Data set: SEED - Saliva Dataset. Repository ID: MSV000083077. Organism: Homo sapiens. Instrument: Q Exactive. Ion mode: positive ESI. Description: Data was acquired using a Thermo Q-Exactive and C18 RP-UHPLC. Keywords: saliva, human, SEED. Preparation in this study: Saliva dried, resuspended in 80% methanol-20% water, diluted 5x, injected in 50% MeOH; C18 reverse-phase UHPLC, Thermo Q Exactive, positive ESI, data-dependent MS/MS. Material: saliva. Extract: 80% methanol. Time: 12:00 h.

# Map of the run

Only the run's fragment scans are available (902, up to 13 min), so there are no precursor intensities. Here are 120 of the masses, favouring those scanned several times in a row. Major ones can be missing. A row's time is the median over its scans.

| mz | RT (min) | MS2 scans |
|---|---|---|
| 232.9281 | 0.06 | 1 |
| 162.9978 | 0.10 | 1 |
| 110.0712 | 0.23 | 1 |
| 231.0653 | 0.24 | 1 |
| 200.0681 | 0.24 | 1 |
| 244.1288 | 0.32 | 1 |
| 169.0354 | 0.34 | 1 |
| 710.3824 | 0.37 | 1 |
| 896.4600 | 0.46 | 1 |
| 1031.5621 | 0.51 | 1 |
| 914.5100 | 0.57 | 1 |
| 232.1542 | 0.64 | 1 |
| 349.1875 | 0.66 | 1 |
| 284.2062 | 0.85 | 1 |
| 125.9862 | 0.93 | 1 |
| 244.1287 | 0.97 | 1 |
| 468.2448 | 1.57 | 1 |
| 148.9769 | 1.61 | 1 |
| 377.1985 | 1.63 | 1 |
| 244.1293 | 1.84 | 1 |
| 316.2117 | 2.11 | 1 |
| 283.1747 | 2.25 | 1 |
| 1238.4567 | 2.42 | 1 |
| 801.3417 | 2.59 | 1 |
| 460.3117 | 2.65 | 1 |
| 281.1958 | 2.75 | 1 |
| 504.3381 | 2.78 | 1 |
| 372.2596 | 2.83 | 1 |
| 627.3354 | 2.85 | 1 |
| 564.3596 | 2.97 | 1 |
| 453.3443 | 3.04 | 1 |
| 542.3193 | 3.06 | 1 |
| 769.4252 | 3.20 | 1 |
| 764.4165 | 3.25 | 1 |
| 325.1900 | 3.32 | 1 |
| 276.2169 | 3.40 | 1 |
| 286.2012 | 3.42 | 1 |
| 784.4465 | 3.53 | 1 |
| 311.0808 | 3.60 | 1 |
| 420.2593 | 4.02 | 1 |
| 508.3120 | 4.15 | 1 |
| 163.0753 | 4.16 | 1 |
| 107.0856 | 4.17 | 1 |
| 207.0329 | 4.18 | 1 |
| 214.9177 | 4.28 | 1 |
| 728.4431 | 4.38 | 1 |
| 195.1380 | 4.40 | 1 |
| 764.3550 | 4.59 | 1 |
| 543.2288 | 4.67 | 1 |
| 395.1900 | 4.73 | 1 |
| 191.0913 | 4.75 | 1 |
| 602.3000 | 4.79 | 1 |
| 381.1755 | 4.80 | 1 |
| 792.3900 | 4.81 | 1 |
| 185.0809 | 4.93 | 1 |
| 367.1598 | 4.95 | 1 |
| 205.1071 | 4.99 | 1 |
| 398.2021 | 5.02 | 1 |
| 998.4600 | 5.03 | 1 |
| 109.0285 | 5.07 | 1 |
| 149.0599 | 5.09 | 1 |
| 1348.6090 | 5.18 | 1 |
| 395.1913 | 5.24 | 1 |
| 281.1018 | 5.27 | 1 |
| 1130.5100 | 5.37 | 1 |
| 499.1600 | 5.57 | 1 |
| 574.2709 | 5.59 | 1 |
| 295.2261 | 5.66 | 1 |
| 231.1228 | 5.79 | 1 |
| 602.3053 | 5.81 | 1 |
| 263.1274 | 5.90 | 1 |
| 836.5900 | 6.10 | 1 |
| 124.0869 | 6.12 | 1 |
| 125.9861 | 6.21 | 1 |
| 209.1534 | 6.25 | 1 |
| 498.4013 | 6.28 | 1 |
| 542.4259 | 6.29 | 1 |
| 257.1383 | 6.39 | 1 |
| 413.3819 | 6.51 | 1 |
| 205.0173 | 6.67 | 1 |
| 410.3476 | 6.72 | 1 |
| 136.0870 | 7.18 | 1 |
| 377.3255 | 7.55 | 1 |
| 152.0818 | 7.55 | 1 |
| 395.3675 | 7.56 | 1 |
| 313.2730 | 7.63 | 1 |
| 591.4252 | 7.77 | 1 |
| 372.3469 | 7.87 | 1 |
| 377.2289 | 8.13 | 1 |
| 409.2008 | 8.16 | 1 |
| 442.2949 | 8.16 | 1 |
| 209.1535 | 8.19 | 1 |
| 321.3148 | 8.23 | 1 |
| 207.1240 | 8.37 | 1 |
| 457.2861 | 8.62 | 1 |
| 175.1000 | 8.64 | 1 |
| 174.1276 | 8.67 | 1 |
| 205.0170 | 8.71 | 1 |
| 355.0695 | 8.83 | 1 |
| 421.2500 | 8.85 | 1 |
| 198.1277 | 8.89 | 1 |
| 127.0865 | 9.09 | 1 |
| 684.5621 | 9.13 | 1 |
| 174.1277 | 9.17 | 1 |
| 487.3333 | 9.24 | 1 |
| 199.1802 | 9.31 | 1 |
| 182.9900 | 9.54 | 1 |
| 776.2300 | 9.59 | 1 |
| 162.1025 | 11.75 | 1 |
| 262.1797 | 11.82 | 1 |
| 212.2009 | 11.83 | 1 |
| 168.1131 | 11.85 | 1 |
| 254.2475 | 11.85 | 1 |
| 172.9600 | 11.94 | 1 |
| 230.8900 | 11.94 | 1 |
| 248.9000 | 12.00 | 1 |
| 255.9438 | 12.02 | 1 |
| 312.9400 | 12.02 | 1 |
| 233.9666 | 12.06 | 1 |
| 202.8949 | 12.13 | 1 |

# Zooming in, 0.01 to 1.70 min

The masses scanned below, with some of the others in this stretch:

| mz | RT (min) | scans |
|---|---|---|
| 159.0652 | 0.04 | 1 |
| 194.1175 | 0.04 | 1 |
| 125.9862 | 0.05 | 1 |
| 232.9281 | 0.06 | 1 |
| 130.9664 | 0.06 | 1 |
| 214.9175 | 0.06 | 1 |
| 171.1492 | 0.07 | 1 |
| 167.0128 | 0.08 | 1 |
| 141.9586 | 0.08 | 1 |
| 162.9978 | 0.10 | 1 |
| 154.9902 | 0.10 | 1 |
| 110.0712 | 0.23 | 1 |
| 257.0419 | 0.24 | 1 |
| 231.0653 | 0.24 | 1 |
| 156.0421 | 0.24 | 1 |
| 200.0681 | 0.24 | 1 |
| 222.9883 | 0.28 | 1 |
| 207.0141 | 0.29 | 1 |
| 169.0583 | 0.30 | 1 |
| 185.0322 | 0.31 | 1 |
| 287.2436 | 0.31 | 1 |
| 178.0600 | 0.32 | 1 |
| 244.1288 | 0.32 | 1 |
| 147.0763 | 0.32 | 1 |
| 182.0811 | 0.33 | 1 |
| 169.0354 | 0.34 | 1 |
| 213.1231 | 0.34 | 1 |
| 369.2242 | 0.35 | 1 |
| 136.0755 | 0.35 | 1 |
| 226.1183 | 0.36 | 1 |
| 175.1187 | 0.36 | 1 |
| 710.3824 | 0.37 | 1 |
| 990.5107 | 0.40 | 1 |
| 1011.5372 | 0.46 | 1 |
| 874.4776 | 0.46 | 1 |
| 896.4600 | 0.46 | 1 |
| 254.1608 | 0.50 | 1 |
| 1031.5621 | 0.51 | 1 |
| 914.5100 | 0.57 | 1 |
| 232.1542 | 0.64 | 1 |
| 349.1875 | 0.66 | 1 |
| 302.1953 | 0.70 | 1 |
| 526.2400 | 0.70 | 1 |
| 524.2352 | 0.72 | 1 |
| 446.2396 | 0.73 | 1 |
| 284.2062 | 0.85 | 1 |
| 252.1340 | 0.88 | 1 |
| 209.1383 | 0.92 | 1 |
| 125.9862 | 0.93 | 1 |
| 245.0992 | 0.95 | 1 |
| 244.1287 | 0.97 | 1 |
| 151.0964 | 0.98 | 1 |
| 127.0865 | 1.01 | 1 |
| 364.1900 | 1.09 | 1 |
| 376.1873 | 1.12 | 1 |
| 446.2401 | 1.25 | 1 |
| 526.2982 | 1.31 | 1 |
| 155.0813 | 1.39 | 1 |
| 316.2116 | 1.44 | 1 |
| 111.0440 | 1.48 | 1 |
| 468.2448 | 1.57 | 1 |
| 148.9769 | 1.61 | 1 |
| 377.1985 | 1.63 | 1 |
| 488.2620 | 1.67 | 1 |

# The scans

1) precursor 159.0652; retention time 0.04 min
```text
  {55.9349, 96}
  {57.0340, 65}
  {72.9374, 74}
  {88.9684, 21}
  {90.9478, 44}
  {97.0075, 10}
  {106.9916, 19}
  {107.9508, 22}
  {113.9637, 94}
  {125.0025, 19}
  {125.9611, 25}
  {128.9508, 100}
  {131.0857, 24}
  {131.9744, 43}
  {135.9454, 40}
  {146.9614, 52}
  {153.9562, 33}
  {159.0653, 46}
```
Best ion formula, uncertain: C7H11O4+. This scan alone may not settle the call. Some main peaks are unassigned, so the spectrum may be mixed.

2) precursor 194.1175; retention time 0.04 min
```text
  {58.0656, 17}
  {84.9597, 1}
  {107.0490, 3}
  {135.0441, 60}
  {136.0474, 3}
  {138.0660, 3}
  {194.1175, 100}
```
[M]+ of C11H16NO2; best candidate, uncertain: (4-carboxyphenyl)methyl-trimethylazanium, C[N+](C)(C)Cc1ccc(C(=O)O)cc1. Confidence 0.57.
Structure candidates for C11H16NO2 [M]+, most likely first: (4-carboxyphenyl)methyl-trimethylazanium, C[N+](C)(C)Cc1ccc(C(=O)O)cc1 (0.57) | (3-carboxyphenyl)methyl-trimethylazanium, C[N+](C)(C)Cc1cccc(C(=O)O)c1 (0.06) | other (0.37)
Assigned peaks: m/z 58.0656 C3H8N+ | m/z 107.0490 C7H7O+ | m/z 135.0441 C8H7O2+ | m/z 194.1175 C11H16NO2+ (precursor)

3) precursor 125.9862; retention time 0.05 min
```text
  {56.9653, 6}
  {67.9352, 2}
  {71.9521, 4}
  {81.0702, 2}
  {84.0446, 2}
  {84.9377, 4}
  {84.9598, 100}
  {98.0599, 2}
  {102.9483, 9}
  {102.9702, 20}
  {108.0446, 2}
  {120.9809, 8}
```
Probably not a sample metabolite as such: calcium adduct ion, CaC3H4NO2+. Confidence 0.65.

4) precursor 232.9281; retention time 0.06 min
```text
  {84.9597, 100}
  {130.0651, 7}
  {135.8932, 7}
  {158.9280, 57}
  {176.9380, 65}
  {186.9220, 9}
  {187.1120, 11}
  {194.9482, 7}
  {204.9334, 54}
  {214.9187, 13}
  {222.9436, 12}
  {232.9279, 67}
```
Likely inorganic or metal-containing ion. Confidence 0.80.

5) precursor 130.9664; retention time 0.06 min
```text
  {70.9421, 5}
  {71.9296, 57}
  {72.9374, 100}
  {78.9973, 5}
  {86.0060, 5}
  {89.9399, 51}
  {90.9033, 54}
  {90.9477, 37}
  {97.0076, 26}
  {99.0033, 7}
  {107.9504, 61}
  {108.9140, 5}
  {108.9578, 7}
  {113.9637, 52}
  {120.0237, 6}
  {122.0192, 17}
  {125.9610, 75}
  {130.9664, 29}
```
Probably not a sample metabolite as such: iron adduct ion, FeC2H5NO2+. Confidence 0.97.

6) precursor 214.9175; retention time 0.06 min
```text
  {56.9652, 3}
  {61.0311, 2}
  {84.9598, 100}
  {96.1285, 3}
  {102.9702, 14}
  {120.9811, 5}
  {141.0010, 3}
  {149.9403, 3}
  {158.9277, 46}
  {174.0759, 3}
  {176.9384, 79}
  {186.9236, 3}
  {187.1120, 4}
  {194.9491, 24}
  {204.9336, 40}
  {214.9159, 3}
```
Likely inorganic or metal-containing ion. Confidence 0.80.

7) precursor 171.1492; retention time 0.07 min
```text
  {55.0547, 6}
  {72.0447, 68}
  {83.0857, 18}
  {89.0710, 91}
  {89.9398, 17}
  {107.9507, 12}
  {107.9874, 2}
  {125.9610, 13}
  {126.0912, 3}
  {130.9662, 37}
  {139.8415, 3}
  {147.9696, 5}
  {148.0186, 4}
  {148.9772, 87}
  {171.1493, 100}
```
[M+H]+ of C9H18N2O; best candidate, uncertain: 3-Cyclohexyl-1,1-dimethylurea, CN(C)C(=O)NC1CCCCC1. Confidence 0.60.
Structure candidates for C9H18N2O [M+H]+, most likely first: 3-Cyclohexyl-1,1-dimethylurea, CN(C)C(=O)NC1CCCCC1 (0.60) | other (0.40)
Assigned peaks: m/z 55.0547 C4H7+ | m/z 72.0447 C3H6NO+ | m/z 83.0857 C6H11+ | m/z 89.0710 C3H9N2O+ | m/z 171.1493 C9H19N2O+ (precursor)

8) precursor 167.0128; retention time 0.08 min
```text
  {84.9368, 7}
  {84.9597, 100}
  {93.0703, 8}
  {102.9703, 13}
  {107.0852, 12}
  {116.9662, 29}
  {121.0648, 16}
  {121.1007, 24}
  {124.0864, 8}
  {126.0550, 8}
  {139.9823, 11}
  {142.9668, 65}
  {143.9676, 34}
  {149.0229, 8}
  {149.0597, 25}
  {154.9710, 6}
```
Likely inorganic or metal-containing ion. Confidence 0.80.

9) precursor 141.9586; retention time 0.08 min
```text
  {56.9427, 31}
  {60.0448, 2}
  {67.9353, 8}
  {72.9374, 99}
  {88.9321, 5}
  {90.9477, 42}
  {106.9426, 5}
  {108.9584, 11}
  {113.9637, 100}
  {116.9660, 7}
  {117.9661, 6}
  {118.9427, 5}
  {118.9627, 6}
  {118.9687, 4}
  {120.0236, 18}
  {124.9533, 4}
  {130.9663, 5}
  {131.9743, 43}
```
Likely inorganic or metal-containing ion. Confidence 0.80.

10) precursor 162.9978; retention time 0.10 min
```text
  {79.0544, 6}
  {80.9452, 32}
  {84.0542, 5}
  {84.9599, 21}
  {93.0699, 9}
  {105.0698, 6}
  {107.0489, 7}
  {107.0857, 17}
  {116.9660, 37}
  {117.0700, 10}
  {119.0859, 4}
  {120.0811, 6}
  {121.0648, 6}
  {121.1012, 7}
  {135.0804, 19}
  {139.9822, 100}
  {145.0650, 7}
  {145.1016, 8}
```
Likely inorganic or metal-containing ion. Confidence 0.80.

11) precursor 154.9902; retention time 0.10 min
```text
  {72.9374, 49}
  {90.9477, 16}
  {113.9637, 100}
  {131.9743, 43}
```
Likely inorganic or metal-containing ion. Confidence 0.80.

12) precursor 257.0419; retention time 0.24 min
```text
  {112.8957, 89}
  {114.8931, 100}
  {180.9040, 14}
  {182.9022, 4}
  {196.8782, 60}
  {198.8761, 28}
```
Likely inorganic or metal-containing ion. Confidence 0.80.

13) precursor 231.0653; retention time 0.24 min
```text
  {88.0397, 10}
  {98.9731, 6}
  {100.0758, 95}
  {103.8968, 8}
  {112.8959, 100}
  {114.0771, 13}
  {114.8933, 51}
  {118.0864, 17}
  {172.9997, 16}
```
Fragments with one fitting formula: 100.0758 C5H10NO+, 88.0397 C3H6NO2+. No formula scored well. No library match.

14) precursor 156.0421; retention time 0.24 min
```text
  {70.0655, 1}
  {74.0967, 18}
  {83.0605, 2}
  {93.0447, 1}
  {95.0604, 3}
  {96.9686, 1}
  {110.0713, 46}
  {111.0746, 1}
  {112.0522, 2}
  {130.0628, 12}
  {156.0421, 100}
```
Likely inorganic or metal-containing ion. This scan alone may not settle the call. Confidence 0.78.

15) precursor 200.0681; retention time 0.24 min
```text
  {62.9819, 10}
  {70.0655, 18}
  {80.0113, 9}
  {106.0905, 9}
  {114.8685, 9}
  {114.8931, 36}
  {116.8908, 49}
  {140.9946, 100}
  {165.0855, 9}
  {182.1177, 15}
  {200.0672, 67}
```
C7H15KNO3+; most likely C7H15NO3 as [M+K]+. No structure assigned. Another ion of the same compound would help confirm this. Confidence 0.85.
Assigned peaks: m/z 70.0655 C4H8N+ | m/z 140.9946 C4H6KO3+ | m/z 200.0672 C7H15KNO3+ (precursor)

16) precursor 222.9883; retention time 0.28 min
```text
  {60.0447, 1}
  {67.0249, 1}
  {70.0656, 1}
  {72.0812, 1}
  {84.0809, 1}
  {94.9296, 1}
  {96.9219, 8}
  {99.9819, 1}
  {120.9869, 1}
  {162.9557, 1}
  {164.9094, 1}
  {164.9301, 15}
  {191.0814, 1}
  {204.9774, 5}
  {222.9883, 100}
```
Likely inorganic or metal-containing ion. Confidence 0.65.

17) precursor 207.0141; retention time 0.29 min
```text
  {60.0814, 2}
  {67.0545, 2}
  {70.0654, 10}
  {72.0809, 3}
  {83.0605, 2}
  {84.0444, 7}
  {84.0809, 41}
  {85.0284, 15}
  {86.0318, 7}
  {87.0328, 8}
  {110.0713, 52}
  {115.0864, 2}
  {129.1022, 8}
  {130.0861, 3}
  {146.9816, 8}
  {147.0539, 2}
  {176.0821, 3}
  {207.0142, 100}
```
No formula scored well. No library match.

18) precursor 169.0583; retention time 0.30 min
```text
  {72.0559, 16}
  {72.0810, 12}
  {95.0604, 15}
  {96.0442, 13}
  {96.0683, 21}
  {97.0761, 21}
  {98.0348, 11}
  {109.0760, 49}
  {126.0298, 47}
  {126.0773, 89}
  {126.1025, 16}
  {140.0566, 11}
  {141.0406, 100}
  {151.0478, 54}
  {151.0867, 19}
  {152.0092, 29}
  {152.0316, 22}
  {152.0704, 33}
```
[M+Na]+ of C5H10N2O3, probably Glutamine, NC(=O)CCC(N)C(=O)O.

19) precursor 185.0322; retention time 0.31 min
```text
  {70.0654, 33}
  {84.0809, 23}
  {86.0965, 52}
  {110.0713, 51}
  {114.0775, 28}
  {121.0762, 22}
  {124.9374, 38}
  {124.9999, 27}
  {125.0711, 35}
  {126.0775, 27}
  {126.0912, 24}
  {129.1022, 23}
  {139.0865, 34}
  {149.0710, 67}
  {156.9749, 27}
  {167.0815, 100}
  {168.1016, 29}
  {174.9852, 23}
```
Comes out with scan 18, and the two masses fit one molecule, C5H10N2O3, as [M+Na]+ there and [M+K]+ here. So this ion is probably C5H10KN2O3+.

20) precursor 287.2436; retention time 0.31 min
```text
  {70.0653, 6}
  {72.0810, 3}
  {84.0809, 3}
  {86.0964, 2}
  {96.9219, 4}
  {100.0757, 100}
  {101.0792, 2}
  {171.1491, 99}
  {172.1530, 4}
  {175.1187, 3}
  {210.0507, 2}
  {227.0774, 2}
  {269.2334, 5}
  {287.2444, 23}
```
[M+H]+ of C14H30N4O2, probably N1,N12-Diacetylspermine, CC(=O)NCCCNCCCCNCCCNC(C)=O. Confidence 0.73. Likely class: Carboximidic acids and derivatives.
Structure candidates for C14H30N4O2 [M+H]+, most likely first: N1,N12-Diacetylspermine, CC(=O)NCCCNCCCCNCCCNC(C)=O (0.73) | other (0.27)
Assigned peaks: m/z 70.0653 C4H8N+ | m/z 100.0757 C5H10NO+ | m/z 171.1491 C9H19N2O+ | m/z 269.2334 C14H29N4O+ | m/z 287.2444 C14H31N4O2+ (precursor)

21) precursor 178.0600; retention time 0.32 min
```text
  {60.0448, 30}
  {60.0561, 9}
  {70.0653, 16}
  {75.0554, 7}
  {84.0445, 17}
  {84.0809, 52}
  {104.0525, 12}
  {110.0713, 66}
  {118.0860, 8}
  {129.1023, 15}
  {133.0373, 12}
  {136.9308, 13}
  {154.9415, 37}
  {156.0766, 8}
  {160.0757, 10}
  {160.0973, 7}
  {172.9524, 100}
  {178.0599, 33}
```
Fragments with one fitting formula: 110.0713 C5H8N3+, 84.0445 C4H6NO+, 75.0554 C2H7N2O+, 70.0653 C4H8N+, 60.0448 C2H6NO+. No formula scored well. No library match.

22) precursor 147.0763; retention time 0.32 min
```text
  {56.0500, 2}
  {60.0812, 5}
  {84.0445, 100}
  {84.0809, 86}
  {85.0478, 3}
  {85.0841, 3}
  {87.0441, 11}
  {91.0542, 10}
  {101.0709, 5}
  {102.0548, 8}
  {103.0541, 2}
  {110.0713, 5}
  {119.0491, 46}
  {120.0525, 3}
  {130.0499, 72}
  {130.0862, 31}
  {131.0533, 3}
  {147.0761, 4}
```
Appears at about the same time as scan 18, and the two masses fit one molecule, C5H10N2O3, as [M+Na]+ there and [M+H]+ here. Likely Glutamine, NC(=O)CCC(N)C(=O)O or a close isomer (C5H10N2O3, [M+H]+). Confidence 0.77. Likely class: Carboxylic acids and derivatives.
Structure candidates for C5H10N2O3 [M+H]+, most likely first: Glutamine, NC(=O)CCC(N)C(=O)O (0.40) | other (0.60)
Assigned peaks: m/z 60.0812 C3H10N+ | m/z 84.0445 C4H6NO+ | m/z 87.0441 C4H7O2+ | m/z 101.0709 C4H9N2O+ | m/z 102.0548 C4H8NO2+ | m/z 130.0499 C5H8NO3+ | m/z 147.0761 C5H11N2O3+ (precursor)

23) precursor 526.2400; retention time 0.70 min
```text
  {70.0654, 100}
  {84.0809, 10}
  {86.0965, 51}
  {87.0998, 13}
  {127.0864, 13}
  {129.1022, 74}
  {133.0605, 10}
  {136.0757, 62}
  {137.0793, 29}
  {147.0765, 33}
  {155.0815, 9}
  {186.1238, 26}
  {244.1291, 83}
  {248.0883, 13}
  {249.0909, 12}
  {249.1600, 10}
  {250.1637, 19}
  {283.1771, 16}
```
Fragments with one fitting formula: 155.0815 C7H11N2O2+, 147.0765 C5H11N2O3+, 136.0757 C8H10NO+, 129.1022 C6H13N2O+, 127.0864 C6H11N2O+, 86.0965 C5H12N+, 84.0809 C5H10N+, 70.0654 C4H8N+. No formula scored well. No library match.

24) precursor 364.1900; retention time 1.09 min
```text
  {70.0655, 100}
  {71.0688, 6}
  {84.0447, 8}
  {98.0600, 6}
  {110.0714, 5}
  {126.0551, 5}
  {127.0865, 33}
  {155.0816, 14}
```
Formula candidates: C15H30N3O5S+ 0.70. Top candidate: [M+H]+ of C15H29N3O5S. Under C15H30N3O5S+: fragment formulas: 155.0816 C7H11N2O2+, 127.0865 C6H11N2O+, 126.0551 C6H8NO2+, 110.0714 C5H8N3+, 98.0600 C5H8NO+, 84.0447 C4H6NO+, 70.0655 C4H8N+. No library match.

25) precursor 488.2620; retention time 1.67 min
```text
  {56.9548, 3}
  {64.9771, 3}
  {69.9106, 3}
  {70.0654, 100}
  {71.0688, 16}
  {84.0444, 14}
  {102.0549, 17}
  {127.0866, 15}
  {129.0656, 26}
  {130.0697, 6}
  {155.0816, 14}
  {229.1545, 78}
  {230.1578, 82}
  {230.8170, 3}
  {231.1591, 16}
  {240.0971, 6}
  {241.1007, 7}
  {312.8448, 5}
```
Fragments with one fitting formula: 155.0816 C7H11N2O2+, 129.0656 C5H9N2O2+, 127.0866 C6H11N2O+, 102.0549 C4H8NO2+, 84.0444 C4H6NO+, 70.0654 C4H8N+. No formula scored well. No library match.

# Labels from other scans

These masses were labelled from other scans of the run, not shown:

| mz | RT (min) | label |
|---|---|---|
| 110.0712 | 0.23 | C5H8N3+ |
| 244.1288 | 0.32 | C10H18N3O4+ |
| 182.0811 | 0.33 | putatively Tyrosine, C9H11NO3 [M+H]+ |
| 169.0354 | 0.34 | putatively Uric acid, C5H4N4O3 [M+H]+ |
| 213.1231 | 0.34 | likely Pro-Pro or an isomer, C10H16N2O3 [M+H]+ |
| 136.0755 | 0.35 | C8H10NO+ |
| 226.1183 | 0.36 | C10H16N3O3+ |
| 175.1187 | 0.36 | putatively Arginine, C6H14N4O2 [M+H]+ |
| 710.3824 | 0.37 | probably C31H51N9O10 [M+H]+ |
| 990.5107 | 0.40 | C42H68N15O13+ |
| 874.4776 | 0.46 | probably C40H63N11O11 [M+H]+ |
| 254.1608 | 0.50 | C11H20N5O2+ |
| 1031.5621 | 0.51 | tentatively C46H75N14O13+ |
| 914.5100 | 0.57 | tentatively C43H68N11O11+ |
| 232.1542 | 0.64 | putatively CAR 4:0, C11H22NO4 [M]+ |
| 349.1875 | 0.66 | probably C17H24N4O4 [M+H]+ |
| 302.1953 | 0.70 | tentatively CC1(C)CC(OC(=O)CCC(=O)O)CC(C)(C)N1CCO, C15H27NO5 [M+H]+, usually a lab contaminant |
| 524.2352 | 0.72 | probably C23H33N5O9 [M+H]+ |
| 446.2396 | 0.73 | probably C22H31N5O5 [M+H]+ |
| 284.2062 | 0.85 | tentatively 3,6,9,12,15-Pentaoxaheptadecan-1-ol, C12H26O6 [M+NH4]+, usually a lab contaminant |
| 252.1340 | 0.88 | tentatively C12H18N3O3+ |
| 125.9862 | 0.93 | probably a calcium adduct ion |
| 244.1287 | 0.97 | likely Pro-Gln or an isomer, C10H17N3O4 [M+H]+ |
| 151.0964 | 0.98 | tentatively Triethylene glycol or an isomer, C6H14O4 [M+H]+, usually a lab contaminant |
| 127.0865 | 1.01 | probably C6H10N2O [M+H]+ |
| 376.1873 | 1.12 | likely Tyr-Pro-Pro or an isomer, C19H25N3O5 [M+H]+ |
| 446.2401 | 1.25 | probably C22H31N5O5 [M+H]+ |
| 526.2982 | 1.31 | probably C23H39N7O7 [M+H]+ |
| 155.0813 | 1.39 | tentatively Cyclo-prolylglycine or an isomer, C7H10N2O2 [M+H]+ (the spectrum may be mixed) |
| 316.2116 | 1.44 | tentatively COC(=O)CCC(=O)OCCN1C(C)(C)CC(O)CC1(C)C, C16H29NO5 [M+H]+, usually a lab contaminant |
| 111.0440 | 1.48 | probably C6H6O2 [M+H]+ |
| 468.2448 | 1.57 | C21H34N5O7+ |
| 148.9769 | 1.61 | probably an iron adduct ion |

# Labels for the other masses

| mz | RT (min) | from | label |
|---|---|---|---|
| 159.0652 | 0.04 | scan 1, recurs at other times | tentatively C7H11O4+ (the spectrum may be mixed) (perhaps background, or a peak's tail) |
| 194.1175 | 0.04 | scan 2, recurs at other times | tentatively (4-carboxyphenyl)methyl-trimethylazanium, C11H16NO2 [M]+, usually a lab contaminant (perhaps background, or a peak's tail) |
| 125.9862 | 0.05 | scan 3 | probably a calcium adduct ion |
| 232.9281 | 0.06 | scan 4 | probably an inorganic or metal-containing ion |
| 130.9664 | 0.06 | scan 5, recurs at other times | probably an iron adduct ion (perhaps background, or a peak's tail) |
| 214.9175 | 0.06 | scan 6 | probably an inorganic or metal-containing ion |
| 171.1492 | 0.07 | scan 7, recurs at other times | tentatively 3-Cyclohexyl-1,1-dimethylurea, C9H18N2O [M+H]+ (perhaps background, or a peak's tail) |
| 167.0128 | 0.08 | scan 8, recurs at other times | probably an inorganic or metal-containing ion (perhaps background, or a peak's tail) |
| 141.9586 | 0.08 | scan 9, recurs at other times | probably an inorganic or metal-containing ion (perhaps background, or a peak's tail) |
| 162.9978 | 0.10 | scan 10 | probably an inorganic or metal-containing ion |
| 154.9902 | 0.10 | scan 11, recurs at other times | probably an inorganic or metal-containing ion (perhaps background, or a peak's tail) |
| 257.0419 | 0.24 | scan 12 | probably an inorganic or metal-containing ion |
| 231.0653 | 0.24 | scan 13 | unassigned |
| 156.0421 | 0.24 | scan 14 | probably an inorganic or metal-containing ion |
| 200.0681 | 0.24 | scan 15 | probably C7H15NO3 [M+K]+ |
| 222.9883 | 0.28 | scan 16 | probably an inorganic or metal-containing ion |
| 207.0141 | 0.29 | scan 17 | unassigned |
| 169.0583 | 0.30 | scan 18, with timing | probably [M+Na]+ of the molecule that gives 147.0763 (likely Glutamine or an isomer) |
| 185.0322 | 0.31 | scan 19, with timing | probably [M+K]+ of the molecule that gives 147.0763 (likely Glutamine or an isomer) |
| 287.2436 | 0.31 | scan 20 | likely N1,N12-Diacetylspermine, C14H30N4O2 [M+H]+ |
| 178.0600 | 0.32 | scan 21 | unassigned |
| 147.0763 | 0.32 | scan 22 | likely Glutamine or an isomer, C5H10N2O3 [M+H]+ |
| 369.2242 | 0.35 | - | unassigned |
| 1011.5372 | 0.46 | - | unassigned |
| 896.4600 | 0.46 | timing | probably [M+Na]+ of the molecule that gives 874.4776 (C40H63N11O11) |
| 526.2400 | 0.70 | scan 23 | unassigned |
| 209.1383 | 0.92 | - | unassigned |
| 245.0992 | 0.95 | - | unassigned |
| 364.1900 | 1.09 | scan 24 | unassigned |
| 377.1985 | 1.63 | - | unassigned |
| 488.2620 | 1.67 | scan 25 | unassigned |

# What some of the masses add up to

- At 0.32 min, 3 masses probably come from one molecule, likely Glutamine or an isomer (C5H10N2O3): 147.0763 [M+H]+, 169.0583 [M+Na]+ and 185.0322 [M+K]+.
- At 0.46 min, 2 masses probably come from one molecule, C40H63N11O11: 874.4776 [M+H]+ and 896.4600 [M+Na]+.